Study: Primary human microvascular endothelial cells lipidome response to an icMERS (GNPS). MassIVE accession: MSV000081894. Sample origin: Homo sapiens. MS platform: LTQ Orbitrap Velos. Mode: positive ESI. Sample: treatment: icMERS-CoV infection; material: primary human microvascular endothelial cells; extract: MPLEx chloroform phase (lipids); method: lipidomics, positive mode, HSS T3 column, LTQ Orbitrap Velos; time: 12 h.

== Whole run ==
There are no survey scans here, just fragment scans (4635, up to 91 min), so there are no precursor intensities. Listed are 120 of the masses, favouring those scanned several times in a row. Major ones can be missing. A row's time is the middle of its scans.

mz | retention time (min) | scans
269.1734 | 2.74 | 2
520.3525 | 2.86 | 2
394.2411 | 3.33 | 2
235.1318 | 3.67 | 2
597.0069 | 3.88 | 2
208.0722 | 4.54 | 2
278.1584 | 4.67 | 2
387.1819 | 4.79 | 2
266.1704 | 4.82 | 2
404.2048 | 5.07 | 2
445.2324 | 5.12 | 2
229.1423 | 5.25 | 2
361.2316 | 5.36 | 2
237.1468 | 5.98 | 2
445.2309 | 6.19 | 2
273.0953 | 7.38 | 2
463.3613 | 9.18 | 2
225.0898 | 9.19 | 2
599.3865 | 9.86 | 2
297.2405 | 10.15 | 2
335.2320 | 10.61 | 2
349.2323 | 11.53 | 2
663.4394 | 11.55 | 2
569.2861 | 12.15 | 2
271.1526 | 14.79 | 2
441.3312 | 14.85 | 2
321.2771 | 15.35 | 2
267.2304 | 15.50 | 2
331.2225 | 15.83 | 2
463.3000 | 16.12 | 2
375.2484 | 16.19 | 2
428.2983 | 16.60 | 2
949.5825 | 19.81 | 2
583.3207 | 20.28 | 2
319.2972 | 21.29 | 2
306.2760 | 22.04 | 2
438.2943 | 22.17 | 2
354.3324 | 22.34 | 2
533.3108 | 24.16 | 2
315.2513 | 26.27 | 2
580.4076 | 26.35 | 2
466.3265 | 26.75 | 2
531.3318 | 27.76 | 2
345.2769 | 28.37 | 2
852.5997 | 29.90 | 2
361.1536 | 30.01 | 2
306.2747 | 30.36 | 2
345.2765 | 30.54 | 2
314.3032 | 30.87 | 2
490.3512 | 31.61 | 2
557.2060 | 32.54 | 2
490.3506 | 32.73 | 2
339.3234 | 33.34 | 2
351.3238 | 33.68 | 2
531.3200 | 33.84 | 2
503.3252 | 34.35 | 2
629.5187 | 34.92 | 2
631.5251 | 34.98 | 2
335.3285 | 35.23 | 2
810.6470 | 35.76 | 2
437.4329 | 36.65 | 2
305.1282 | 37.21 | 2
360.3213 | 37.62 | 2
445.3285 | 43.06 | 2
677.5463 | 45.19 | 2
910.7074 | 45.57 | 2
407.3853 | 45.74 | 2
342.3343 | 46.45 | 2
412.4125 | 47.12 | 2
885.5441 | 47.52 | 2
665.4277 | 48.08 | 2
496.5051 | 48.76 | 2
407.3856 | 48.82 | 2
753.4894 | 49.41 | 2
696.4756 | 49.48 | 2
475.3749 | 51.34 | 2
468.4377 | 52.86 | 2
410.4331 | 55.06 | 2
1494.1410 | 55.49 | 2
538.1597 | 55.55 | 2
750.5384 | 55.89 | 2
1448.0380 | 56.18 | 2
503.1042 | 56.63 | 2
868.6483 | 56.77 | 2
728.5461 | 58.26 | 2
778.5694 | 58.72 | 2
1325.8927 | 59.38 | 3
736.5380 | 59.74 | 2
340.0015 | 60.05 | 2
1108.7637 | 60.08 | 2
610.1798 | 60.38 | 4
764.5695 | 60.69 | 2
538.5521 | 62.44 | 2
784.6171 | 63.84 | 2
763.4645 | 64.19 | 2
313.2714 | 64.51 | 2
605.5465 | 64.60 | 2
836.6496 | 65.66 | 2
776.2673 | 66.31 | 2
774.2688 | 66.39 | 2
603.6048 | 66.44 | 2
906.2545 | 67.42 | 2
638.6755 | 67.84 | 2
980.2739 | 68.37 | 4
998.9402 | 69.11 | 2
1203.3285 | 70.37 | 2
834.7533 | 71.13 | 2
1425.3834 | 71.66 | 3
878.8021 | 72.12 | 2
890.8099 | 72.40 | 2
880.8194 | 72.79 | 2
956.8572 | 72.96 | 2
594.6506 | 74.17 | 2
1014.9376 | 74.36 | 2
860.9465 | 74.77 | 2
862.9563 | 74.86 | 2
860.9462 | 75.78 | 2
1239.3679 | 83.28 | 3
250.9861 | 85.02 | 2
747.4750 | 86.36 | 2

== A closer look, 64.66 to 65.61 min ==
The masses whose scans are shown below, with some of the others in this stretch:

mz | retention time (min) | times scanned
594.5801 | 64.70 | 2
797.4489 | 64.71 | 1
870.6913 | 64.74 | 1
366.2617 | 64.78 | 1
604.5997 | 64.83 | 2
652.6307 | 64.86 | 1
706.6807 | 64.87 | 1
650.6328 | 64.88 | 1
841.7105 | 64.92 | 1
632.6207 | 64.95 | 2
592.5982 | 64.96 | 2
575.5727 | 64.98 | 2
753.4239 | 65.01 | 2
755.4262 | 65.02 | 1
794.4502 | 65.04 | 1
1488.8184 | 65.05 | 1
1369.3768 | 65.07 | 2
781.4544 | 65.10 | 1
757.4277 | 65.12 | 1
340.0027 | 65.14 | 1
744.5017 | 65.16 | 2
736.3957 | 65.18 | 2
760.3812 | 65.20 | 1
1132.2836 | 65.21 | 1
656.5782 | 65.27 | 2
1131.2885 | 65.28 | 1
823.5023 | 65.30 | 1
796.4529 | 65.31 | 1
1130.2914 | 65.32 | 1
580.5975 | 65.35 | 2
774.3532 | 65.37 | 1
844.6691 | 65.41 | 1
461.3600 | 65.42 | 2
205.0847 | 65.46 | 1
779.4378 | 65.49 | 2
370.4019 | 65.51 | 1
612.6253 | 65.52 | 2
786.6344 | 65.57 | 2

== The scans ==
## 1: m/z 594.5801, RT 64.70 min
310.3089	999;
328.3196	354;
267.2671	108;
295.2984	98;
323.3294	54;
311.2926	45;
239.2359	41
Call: Likely formula C38H75NO3 ([M+H]+, ion C38H76NO3+). Estimated probability 0.97. Class: Fatty Acyls.
Assigned peaks: m/z 328.3196 C20H42NO2+ | m/z 323.3294 C22H43O+ | m/z 311.2926 C20H39O2+ | m/z 310.3089 C20H40NO+ | m/z 295.2984 C20H39O+ | m/z 267.2671 C18H35O+ | m/z 239.2359 C16H31O+
Structure candidates for C38H75NO3 [M+H]+, most likely first: 2-(octadecanoylamino)ethyl octadecanoate, CCCCCCCCCCCCCCCCCC(=O)NCCOC(=O)CCCCCCCCCCCCCCCCC 18% | N-(2-hydroxyethyl)-N-octadecanoyloctadecanamide, CCCCCCCCCCCCCCCCCC(=O)N(CCO)C(=O)CCCCCCCCCCCCCCCCC 3% | other 79%

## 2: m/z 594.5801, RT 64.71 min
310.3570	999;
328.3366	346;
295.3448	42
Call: The ion is C38H76NO3+. Estimated probability 0.98. Class: Fatty Acyls. This scan alone may not settle the call.

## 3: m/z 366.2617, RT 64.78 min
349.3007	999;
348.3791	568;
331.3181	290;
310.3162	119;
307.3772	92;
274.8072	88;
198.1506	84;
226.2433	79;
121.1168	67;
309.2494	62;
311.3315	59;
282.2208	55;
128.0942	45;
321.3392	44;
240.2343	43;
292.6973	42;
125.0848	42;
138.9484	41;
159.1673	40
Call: Ion formula probably C21H36NO4+.

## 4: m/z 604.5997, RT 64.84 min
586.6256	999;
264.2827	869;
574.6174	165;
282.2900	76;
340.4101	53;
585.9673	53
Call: The ion is C40H78NO2+. This scan alone may not settle the call.

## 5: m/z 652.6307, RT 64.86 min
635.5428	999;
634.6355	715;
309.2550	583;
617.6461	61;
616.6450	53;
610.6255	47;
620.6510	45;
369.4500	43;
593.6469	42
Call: Likely inorganic or metal-containing ion. Estimated probability 0.65.

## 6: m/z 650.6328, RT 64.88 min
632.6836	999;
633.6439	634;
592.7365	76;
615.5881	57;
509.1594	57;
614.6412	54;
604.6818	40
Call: Likely inorganic or metal-containing ion. Estimated probability 0.65.

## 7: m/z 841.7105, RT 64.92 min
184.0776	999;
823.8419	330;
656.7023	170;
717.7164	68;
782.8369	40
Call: A weak lead: SM 44:2;O2, C49H97N2O6P, [M+H]+.

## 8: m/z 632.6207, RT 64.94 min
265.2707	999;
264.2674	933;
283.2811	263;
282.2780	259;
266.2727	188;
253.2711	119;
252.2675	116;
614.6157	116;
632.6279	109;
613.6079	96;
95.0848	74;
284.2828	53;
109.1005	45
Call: Likely inorganic or metal-containing ion. This scan alone may not settle the call. Estimated probability 0.78.

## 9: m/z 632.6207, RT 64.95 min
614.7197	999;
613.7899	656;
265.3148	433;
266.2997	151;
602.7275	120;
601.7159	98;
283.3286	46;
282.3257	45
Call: Likely inorganic or metal-containing ion. Estimated probability 0.80.

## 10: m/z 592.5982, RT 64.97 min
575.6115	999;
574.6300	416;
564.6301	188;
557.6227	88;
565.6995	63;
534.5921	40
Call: Likely inorganic or metal-containing ion. Estimated probability 0.65.

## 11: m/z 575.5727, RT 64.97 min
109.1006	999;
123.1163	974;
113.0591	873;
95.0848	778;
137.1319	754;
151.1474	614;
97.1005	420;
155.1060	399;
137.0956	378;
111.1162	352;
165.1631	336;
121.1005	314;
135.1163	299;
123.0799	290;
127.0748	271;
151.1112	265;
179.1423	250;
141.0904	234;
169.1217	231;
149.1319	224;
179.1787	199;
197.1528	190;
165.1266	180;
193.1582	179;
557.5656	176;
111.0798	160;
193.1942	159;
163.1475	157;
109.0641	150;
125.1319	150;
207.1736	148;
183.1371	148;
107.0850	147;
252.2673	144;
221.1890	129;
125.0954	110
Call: Ion formula probably C39H75O2+. Estimated probability 0.56.
Assigned peaks: m/z 221.1890 C15H25O+ | m/z 207.1736 C14H23O+ | m/z 197.1528 C12H21O2+ | m/z 193.1942 C14H25+ | m/z 193.1582 C13H21O+ | m/z 183.1371 C11H19O2+ | m/z 179.1787 C13H23+ | m/z 179.1423 C12H19O+ | m/z 169.1217 C10H17O2+ | m/z 165.1631 C12H21+ | m/z 165.1266 C11H17O+ | m/z 163.1475 C12H19+ | m/z 155.1060 C9H15O2+ | m/z 151.1474 C11H19+ | m/z 151.1112 C10H15O+ | m/z 149.1319 C11H17+ | m/z 141.0904 C8H13O2+ | m/z 137.1319 C10H17+ | m/z 137.0956 C9H13O+ | m/z 135.1163 C10H15+ | m/z 127.0748 C7H11O2+ | m/z 125.1319 C9H17+ | m/z 125.0954 C8H13O+ | m/z 123.1163 C9H15+ | m/z 123.0799 C8H11O+ | m/z 121.1005 C9H13+ | m/z 113.0591 C6H9O2+ | m/z 111.1162 C8H15+ | m/z 111.0798 C7H11O+ | m/z 109.1006 C8H13+ | m/z 109.0641 C7H9O+ | m/z 107.0850 C8H11+ | m/z 97.1005 C7H13+ | m/z 95.0848 C7H11+

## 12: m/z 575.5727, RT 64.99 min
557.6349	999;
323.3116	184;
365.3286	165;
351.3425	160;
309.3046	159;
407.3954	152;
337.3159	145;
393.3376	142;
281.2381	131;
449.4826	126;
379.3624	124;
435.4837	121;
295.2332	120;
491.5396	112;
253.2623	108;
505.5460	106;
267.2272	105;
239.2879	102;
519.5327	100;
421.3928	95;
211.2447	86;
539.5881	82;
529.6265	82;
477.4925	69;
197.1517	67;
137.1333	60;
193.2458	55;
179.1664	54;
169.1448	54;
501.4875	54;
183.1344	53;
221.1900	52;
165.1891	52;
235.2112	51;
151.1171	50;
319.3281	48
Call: Ion formula probably C39H75O2+. Another ion of the same compound would help confirm this. Some main peaks are unassigned, so the spectrum may be mixed.

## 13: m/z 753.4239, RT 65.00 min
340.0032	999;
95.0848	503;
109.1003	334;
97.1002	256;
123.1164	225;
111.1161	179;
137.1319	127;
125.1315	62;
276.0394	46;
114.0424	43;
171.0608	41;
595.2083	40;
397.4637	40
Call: Fragments with one fitting formula: 137.1319 C10H17+, 125.1315 C9H17+, 123.1164 C9H15+, 111.1161 C8H15+, 109.1003 C8H13+, 97.1002 C7H13+, 95.0848 C7H11+. No confident formula. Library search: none.

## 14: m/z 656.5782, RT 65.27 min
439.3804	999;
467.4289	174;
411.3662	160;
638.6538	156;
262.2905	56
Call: The ion is C39H78NO6+.

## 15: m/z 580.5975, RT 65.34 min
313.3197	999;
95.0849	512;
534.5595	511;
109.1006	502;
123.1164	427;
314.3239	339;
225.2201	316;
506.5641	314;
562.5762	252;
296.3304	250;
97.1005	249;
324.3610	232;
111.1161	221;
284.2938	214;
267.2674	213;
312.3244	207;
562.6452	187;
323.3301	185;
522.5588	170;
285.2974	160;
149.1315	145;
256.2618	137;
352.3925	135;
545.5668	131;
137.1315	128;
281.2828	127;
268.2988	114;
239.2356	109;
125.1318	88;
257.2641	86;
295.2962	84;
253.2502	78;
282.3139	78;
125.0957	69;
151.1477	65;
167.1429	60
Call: Ion formula probably C38H78NO2+. This scan alone may not settle the call. Estimated probability 0.72.
Assigned peaks: m/z 534.5595 C36H72NO+ | m/z 522.5588 C35H72NO+ | m/z 506.5641 C35H72N+ | m/z 352.3925 C24H50N+ | m/z 324.3610 C22H46N+ | m/z 323.3301 C22H43O+ | m/z 312.3244 C20H42NO+ | m/z 296.3304 C20H42N+ | m/z 284.2938 C18H38NO+ | m/z 282.3139 C19H40N+ | m/z 281.2828 C19H37O+ | m/z 268.2988 C18H38N+ | m/z 267.2674 C18H35O+ | m/z 256.2618 C16H34NO+ | m/z 239.2356 C16H31O+ | m/z 225.2201 C15H29O+ | m/z 167.1429 C11H19O+ | m/z 151.1477 C11H19+ | m/z 149.1315 C11H17+ | m/z 137.1315 C10H17+ | m/z 125.1318 C9H17+ | m/z 125.0957 C8H13O+ | m/z 123.1164 C9H15+ | m/z 111.1161 C8H15+ | m/z 109.1006 C8H13+ | m/z 97.1005 C7H13+ | m/z 95.0849 C7H11+

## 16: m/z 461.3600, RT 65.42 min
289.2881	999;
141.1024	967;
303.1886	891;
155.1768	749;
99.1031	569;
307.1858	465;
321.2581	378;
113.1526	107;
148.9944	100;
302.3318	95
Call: Ion formula probably C29H49O4+. Some main peaks are unassigned, so the spectrum may be mixed.

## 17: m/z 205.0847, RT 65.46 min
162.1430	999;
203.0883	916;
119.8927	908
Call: Ion formula probably C12H13O3+.

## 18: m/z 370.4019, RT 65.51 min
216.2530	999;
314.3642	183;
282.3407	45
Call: The ion is C24H52NO+. This scan alone may not settle the call. Some main peaks are unassigned, so the spectrum may be mixed.

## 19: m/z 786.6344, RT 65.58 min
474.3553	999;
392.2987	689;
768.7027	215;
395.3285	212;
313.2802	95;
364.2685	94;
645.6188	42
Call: The ion is C45H89NO7P+. This scan alone may not settle the call.

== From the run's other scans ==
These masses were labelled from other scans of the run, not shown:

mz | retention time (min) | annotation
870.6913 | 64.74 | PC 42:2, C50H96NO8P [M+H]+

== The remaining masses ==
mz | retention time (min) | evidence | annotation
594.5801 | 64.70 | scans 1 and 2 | probably C38H75NO3 [M+H]+
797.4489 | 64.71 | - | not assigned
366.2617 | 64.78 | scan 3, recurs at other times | tentatively C21H36NO4+ (perhaps background, or a peak's tail)
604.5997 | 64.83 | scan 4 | probably C40H78NO2+
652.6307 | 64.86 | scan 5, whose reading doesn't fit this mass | not assigned
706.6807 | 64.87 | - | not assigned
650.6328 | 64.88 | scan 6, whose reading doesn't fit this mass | not assigned
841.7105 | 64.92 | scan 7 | tentatively SM 44:2;O2, C49H97N2O6P [M+H]+
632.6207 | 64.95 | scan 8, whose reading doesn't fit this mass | not assigned
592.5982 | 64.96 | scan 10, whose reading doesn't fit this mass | not assigned
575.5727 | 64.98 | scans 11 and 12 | tentatively C39H75O2+
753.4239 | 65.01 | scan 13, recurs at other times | not assigned (perhaps background, or a peak's tail)
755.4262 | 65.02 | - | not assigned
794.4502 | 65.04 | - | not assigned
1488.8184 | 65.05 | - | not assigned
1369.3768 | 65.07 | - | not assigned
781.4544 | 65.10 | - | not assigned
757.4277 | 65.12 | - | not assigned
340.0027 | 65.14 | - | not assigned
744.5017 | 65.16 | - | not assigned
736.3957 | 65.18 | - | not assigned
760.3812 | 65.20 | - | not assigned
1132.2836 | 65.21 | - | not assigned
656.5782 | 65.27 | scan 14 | probably C39H78NO6+
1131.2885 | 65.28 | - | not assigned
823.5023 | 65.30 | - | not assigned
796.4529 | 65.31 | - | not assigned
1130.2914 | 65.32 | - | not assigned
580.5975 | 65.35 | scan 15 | tentatively C38H78NO2+
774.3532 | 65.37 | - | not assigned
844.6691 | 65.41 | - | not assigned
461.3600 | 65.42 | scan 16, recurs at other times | tentatively C29H49O4+ (the spectrum may be mixed) (perhaps background, or a peak's tail)
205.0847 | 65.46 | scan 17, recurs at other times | tentatively C12H13O3+ (perhaps background, or a peak's tail)
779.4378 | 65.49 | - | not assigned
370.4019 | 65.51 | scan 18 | probably C24H52NO+ (the spectrum may be mixed)
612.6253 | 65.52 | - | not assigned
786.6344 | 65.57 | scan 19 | probably C45H89NO7P+